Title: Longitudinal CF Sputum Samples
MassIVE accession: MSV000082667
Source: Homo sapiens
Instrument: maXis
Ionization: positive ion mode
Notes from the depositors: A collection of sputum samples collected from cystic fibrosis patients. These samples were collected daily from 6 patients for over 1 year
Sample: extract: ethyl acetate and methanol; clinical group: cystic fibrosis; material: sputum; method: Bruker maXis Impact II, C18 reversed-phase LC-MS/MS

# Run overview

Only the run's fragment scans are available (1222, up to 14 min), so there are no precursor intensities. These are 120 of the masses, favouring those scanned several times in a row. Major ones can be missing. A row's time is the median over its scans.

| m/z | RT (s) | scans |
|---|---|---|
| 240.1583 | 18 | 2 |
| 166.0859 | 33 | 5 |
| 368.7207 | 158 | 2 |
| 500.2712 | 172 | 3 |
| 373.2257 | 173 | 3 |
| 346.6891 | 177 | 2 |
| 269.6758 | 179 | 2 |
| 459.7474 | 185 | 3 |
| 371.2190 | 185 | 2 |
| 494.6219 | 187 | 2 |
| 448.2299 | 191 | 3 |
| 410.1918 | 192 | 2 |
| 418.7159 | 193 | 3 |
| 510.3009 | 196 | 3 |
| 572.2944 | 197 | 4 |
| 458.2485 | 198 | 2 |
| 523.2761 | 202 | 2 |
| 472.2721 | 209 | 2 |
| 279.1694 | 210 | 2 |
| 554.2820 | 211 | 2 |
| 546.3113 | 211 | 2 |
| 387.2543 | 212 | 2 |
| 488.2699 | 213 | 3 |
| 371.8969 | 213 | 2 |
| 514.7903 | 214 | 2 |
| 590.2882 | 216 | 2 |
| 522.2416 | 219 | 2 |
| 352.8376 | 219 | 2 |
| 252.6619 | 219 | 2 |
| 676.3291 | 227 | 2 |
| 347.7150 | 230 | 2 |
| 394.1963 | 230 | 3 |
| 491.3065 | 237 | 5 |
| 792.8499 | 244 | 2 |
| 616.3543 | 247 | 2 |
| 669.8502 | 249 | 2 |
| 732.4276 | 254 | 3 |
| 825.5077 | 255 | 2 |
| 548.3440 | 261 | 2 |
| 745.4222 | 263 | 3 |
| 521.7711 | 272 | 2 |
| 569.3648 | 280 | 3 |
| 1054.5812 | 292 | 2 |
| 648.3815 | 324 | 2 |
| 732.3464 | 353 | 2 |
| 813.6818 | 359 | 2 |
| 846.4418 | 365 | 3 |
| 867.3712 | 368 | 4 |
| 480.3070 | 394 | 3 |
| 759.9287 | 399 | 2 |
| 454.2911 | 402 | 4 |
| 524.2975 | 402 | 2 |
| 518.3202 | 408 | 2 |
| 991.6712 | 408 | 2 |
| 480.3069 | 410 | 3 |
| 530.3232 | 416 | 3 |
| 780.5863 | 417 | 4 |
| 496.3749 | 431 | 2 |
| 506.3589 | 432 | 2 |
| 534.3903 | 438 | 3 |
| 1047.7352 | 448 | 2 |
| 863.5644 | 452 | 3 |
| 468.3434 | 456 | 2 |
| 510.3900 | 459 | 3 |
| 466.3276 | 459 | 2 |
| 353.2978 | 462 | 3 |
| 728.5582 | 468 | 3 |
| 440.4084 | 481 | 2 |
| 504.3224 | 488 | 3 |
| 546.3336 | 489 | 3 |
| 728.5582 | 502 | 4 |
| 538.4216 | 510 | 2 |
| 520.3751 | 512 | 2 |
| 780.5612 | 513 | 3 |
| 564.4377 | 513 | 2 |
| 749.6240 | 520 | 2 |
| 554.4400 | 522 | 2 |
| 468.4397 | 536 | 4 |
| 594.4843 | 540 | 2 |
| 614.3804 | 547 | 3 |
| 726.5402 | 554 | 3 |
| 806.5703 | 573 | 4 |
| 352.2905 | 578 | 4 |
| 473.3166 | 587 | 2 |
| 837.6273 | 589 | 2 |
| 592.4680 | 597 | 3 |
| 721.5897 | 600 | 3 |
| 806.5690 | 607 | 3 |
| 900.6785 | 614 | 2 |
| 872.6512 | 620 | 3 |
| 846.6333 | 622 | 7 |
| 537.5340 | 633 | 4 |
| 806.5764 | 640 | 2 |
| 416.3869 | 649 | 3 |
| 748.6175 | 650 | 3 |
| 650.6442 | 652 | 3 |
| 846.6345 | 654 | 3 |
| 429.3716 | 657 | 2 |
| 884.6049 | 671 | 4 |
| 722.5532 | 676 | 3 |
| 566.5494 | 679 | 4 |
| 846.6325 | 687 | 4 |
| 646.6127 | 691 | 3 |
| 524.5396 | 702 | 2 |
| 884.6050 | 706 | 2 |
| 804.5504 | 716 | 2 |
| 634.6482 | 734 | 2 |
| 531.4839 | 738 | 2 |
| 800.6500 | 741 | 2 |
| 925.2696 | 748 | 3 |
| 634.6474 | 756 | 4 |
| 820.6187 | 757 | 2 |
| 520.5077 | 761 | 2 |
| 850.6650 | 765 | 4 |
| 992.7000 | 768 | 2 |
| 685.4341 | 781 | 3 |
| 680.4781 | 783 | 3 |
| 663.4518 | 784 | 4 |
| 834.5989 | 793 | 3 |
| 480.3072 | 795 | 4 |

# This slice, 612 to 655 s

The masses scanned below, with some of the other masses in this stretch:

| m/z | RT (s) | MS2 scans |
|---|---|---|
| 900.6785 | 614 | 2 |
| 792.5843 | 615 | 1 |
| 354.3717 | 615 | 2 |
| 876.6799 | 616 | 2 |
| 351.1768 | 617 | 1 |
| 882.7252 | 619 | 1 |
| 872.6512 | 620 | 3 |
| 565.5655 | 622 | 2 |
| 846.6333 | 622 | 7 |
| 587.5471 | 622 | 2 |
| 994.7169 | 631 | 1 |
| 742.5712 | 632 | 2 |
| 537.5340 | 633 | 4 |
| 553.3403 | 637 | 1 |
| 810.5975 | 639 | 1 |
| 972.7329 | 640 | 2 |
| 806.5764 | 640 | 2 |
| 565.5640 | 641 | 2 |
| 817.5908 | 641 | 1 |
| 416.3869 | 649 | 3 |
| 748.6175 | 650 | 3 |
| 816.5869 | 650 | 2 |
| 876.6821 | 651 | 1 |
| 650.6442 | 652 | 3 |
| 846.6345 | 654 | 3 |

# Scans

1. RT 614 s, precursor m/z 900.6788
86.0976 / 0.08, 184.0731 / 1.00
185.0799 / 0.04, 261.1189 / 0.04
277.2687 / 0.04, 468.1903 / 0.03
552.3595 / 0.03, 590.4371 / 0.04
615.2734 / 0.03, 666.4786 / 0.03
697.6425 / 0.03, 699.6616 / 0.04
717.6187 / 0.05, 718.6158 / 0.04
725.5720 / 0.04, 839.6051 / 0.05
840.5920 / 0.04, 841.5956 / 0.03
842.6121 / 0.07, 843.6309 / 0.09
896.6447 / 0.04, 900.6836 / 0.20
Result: A weak lead: PC O-46:8, C54H94NO7P, [M+H]+. A better scan would help confirm this. Estimated probability 0.68.
Peaks:
- 185.0799: C9H13O4+
- 699.6616: C47H87O3+
- 900.6836: precursor

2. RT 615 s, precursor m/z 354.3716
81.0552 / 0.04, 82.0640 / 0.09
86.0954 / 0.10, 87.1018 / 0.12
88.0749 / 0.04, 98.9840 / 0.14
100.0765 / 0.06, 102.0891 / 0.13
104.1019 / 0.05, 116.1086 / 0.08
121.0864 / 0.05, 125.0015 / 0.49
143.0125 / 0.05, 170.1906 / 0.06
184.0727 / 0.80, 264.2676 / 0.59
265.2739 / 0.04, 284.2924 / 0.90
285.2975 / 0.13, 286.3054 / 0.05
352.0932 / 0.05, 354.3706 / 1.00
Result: By mass alone: 170.1906 C11H24N+, 86.0954 C5H12N+. No formula scored well. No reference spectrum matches.

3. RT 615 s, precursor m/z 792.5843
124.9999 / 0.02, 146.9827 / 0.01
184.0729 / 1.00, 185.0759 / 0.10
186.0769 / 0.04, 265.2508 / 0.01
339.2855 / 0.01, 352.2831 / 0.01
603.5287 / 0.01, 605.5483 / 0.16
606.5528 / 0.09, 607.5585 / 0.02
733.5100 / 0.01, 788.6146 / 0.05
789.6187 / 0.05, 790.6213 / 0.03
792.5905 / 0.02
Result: [M+H]+ of PC O-38:6, C46H82NO7P (rule-based lipid annotation).
Peaks:
- 605.5483: C39H73O4+
- 792.5905: precursor

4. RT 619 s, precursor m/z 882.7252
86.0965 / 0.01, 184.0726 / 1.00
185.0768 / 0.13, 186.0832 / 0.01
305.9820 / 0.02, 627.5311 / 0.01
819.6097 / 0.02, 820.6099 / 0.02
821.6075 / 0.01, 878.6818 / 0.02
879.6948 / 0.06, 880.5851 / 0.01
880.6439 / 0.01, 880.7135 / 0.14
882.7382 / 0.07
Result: ether phosphatidylcholine; PC O-44:3; C52H100NO7P; [M+H]+.

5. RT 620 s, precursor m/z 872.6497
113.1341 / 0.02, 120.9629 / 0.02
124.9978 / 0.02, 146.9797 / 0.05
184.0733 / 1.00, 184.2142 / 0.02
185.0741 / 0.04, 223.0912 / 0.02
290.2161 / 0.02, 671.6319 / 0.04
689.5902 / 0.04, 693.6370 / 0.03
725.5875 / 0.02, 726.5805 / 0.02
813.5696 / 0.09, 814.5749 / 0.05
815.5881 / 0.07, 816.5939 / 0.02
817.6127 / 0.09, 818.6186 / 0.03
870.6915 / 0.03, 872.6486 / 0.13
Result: Ion formula probably C52H91NO7P+. A better scan would help confirm this. Estimated probability 0.73.
Peaks:
- 671.6319: C45H83O3+
- 872.6486: precursor

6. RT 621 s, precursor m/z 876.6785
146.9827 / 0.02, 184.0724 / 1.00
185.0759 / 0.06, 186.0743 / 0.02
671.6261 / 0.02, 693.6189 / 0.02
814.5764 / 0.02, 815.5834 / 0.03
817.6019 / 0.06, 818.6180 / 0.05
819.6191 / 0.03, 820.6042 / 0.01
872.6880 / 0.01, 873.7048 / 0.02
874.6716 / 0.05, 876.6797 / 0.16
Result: Ion C52H95NO7P+, likely [M+H]+ of C52H94NO7P; structure open. A better scan would help confirm this. Estimated probability 0.83.

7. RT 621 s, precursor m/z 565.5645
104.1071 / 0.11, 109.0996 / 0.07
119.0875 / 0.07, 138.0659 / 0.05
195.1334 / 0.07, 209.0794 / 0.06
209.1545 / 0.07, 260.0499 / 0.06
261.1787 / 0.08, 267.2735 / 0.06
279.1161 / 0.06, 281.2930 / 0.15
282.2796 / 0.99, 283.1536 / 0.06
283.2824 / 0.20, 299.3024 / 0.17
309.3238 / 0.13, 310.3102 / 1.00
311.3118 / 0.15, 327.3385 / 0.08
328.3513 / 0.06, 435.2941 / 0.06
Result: Ion C36H73N2O2+, likely [M+H]+ of C36H72N2O2; structure open. Estimated probability 0.73.
Ranked candidates for C36H72N2O2 [M+H]+:
- N-[2-(hexadecanoylamino)ethyl]octadecanamide, CCCCCCCCCCCCCCCCCC(=O)NCCNC(=O)CCCCCCCCCCCCCCC (0.31)
- N-[4-(hexadecanoylamino)butyl]hexadecanamide, CCCCCCCCCCCCCCCC(=O)NCCCCNC(=O)CCCCCCCCCCCCCCC (0.10)
- other (0.59)
Peaks:
- 104.1071: C5H14NO+
- 281.2930: C18H37N2+
- 282.2796: C18H36NO+
- 310.3102: C20H40NO+

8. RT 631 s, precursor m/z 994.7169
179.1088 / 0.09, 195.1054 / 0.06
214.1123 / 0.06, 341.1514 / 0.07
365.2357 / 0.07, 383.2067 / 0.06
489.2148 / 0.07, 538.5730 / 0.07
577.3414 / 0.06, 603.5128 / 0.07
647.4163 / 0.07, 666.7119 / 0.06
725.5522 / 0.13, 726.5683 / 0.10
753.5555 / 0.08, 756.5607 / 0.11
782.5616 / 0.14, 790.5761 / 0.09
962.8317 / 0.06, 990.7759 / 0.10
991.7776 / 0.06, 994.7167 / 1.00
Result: Likely the lipid Hex2Cer 42:2;O2 (C54H101NO13, [M+Na]+). Another ion of the same compound would help confirm this. Estimated probability 0.82.
Peaks:
- 365.2357: C24H31NO2+•
- 383.2067: C20H31O7+
- 666.7119: C44H92NO2+
- 726.5683: C38H80NO11+
- 782.5616: C40H80NO13+
- 790.5761: C44H81NNaO9+
- 994.7167: precursor

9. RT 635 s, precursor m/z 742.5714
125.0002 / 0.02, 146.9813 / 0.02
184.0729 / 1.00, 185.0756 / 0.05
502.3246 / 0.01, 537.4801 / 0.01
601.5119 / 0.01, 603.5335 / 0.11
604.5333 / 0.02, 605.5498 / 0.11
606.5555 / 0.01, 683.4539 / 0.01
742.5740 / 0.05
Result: Ion C42H81NO7P+, likely [M+H]+ of C42H80NO7P; structure open. Estimated probability 0.95.
Peaks:
- 603.5335: C39H71O4+
- 605.5498: C39H73O4+

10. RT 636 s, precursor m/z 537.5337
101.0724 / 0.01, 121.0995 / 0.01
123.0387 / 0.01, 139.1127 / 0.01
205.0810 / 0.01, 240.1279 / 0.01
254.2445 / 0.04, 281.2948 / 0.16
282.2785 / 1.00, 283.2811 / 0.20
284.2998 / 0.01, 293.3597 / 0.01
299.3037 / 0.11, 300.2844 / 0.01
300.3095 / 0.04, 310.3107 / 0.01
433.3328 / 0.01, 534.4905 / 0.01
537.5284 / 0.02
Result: [M+H]+ of C34H68N2O2; a weak lead is N-[2-(hexadecanoylamino)ethyl]hexadecanamide, CCCCCCCCCCCCCCCC(=O)NCCNC(=O)CCCCCCCCCCCCCCC or something close to it. Estimated probability 0.59. Likely class: Fatty Acyls. A better scan would help confirm this.
Peaks:
- 281.2948: C18H37N2+
- 282.2785: C18H36NO+
- 299.3037: C18H39N2O+
- 537.5284: precursor

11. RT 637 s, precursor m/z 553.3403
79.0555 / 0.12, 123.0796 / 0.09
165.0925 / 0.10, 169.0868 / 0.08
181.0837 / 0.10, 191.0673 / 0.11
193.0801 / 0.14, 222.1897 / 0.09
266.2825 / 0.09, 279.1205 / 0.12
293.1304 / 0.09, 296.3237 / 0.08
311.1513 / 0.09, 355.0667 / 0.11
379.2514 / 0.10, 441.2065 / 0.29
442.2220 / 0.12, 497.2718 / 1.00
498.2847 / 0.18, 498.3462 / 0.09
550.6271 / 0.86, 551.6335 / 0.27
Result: Ion formula probably C32H51NaO4P+. Another ion of the same compound would help confirm this. Some main peaks are unassigned, so the spectrum may be mixed.

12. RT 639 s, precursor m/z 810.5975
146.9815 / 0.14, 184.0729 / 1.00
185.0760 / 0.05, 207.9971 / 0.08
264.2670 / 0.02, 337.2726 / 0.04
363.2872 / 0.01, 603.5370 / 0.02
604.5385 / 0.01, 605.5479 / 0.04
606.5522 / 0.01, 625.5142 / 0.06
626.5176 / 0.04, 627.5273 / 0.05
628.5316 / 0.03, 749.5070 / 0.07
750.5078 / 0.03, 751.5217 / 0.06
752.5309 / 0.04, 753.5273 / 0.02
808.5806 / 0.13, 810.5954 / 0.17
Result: The ion is C44H86NNaO8P+. Estimated probability 0.95.
Peaks:
- 146.9815: C2H5NaO4P+
- 207.9971: C3H8NNaO6P+
- 751.5217: C41H77NaO8P+
- 810.5954: precursor

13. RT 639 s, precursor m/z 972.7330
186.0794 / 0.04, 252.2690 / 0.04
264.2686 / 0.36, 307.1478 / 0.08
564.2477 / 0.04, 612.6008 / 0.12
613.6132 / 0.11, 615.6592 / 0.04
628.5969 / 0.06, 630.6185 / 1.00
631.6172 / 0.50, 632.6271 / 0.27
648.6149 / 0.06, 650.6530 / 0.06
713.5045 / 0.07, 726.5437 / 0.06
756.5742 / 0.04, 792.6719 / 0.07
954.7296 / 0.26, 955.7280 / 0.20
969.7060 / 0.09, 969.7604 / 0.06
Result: Ion C54H102NO13+, likely [M+H]+ of C54H101NO13; structure open. Estimated probability 0.95.
Peaks:
- 252.2690: C17H34N+
- 264.2686: C18H34N+
- 307.1478: C24H19+
- 613.6132: C39H81O4+
- 630.6185: C42H80NO2+
- 713.5045: C36H73O13+
- 792.6719: C48H90NO7+
- 955.7280: C54H101NO12+•

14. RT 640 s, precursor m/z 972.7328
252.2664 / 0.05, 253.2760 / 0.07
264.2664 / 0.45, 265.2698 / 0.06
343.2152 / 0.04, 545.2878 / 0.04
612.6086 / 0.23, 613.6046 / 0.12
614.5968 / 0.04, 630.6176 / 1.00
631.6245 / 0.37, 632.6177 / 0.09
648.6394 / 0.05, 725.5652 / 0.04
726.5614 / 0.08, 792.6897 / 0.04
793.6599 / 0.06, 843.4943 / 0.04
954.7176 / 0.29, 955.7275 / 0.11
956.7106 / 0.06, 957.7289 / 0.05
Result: Ion C54H102NO13+, likely [M+H]+ of C54H101NO13; structure open. Estimated probability 0.94. Likely class: Sphingolipids.
Peaks:
- 612.6086: C42H78NO+
- 630.6176: C42H80NO2+
- 792.6897: C45H94NO9+
- 954.7176: C54H100NO12+
- 955.7275: C54H101NO12+•

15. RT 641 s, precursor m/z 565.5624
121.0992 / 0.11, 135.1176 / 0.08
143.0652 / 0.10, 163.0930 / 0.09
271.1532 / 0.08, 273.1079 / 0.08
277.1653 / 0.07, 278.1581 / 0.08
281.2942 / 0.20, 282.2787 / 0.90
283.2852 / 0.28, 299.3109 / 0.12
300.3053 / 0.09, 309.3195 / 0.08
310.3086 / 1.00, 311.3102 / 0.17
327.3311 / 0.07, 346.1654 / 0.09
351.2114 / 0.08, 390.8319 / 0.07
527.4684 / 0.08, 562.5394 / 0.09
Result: [M+H]+ of C36H72N2O2; a weak lead is N-[2-(hexadecanoylamino)ethyl]octadecanamide, CCCCCCCCCCCCCCCCCC(=O)NCCNC(=O)CCCCCCCCCCCCCCC or something close to it. A better scan would help confirm this. Estimated probability 0.65.
Peaks:
- 281.2942: C18H37N2+
- 282.2787: C18H36NO+
- 310.3086: C20H40NO+

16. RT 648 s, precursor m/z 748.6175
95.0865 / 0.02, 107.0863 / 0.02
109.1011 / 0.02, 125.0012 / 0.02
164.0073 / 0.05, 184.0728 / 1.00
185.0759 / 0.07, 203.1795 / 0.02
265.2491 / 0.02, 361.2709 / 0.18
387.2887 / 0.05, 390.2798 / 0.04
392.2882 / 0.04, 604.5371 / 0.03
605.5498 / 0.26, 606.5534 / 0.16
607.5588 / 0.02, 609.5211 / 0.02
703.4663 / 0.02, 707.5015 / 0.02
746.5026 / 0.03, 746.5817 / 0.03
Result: Level 3: PC O-34:0 | C42H86NO7P | [M+H]+.
Peaks:
- 361.2709: C23H37O3+
- 387.2887: C25H39O3+
- 605.5498: C39H73O4+

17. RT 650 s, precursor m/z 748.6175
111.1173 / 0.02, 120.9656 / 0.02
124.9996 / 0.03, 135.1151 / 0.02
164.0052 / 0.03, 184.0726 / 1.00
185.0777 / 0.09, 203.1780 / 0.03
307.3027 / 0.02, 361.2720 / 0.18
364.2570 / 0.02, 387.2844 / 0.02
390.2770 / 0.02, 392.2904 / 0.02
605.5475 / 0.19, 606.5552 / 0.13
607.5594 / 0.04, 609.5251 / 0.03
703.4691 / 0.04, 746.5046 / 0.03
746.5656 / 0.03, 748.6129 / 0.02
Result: Lipid: PC O-34:0 (C42H86NO7P, [M+H]+).
Peaks:
- 361.2720: C23H37O3+
- 605.5475: C39H73O4+
- 606.5552: C35H77NO4P+
- 748.6129: precursor

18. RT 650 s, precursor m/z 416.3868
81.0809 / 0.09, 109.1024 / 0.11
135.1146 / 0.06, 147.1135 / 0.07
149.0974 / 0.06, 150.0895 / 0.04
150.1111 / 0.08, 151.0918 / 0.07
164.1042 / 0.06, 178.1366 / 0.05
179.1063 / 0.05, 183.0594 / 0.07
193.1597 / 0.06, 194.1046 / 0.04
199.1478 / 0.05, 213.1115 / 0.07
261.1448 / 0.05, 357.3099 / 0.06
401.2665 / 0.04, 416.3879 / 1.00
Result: Ion formula probably C28H50NO+. A better scan would help confirm this.

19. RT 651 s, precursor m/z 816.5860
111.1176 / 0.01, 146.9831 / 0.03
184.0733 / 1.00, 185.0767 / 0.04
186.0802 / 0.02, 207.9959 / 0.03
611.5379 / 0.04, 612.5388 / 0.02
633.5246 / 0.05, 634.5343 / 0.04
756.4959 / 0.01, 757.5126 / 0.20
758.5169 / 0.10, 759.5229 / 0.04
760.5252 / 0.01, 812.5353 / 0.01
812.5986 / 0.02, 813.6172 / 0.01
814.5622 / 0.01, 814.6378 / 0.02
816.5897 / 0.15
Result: Ion formula probably C46H84NNaO7P+. Estimated probability 0.85. Likely class: Glycerophospholipids.
Peaks:
- 633.5246: C43H69O3+
- 757.5126: C43H75NaO7P+
- 758.5169: C43H76NaO7P+•
- 816.5897: precursor

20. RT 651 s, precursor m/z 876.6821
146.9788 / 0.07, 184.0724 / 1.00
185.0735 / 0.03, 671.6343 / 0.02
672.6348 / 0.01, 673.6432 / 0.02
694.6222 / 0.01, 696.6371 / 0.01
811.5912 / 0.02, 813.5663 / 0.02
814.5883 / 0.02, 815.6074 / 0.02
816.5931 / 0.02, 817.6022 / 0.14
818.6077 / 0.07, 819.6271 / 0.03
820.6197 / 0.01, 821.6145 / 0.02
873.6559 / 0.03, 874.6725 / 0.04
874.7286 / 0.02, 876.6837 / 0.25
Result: [M+H]+ of PC O-44:6, C52H94NO7P. A better scan would help confirm this. Estimated probability 0.93.

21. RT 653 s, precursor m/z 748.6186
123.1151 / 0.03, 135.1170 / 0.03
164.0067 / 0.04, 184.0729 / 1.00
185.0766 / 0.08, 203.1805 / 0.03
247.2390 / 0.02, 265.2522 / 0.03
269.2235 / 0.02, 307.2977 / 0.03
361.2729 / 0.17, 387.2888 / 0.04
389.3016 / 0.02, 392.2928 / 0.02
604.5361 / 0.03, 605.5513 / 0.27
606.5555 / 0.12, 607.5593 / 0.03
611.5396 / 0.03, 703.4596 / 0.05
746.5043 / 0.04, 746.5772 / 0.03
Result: Level 3: PC O-34:0 | C42H86NO7P | [M+H]+.
Peaks:
- 361.2729: C23H37O3+
- 387.2888: C25H39O3+
- 605.5513: C39H73O4+

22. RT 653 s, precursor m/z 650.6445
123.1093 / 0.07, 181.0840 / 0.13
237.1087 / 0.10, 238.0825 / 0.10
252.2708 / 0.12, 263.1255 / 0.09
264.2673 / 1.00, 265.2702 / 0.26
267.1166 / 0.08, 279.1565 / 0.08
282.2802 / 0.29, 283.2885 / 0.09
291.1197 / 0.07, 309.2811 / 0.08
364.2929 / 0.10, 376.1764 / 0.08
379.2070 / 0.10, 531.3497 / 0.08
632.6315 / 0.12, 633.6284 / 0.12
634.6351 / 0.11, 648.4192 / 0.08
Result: Level 3: Cer 18:1;O2/24:0 | C42H83NO3 | [M+H]+.
Peaks:
- 264.2673: C18H34N+
- 632.6315: C42H82NO2+

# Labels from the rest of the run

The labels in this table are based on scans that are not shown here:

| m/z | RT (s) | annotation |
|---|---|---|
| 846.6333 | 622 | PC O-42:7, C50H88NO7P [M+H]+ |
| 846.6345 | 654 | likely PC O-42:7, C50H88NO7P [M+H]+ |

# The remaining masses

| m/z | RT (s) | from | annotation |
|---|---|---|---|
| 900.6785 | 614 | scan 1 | tentatively PC O-46:8, C54H94NO7P [M+H]+ |
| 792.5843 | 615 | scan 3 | PC O-38:6, C46H82NO7P [M+H]+ |
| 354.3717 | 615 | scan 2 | unknown |
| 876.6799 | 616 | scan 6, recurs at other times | probably C52H94NO7P [M+H]+ (perhaps background, or a peak's tail) |
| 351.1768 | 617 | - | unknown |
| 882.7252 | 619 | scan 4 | PC O-44:3, C52H100NO7P [M+H]+ |
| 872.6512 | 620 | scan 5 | tentatively C52H91NO7P+ |
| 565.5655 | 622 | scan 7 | probably C36H72N2O2 [M+H]+ |
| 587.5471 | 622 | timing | probably [M+Na]+ of the molecule that gives 565.5655 (C36H72N2O2) |
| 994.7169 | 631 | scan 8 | likely Hex2Cer 42:2;O2, C54H101NO13 [M+Na]+ |
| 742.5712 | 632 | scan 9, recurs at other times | probably C42H80NO7P [M+H]+ (perhaps background, or a peak's tail) |
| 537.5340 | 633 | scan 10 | tentatively N-[2-(hexadecanoylamino)ethyl]hexadecanamide or an isomer, C34H68N2O2 [M+H]+, usually a lab contaminant |
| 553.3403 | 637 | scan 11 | tentatively C32H51NaO4P+ (the spectrum may be mixed) |
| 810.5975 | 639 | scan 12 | C44H86NNaO8P+ |
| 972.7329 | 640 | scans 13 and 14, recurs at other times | probably C54H101NO13 [M+H]+ (perhaps background, or a peak's tail) |
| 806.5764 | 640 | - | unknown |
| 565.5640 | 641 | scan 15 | tentatively N-[2-(hexadecanoylamino)ethyl]octadecanamide or an isomer, C36H72N2O2 [M+H]+, usually a lab contaminant |
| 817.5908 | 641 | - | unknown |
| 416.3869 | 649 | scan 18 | tentatively C28H50NO+ |
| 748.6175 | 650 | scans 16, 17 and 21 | PC O-34:0, C42H86NO7P [M+H]+ |
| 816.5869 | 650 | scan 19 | tentatively C46H84NNaO7P+ |
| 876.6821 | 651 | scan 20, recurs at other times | likely PC O-44:6, C52H94NO7P [M+H]+ (perhaps background, or a peak's tail) |
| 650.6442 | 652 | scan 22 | Cer 18:1;O2/24:0, C42H83NO3 [M+H]+ |

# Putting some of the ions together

- At 622 s, 2 masses probably come from one molecule, C36H72N2O2: 565.5655 [M+H]+ and 587.5471 [M+Na]+.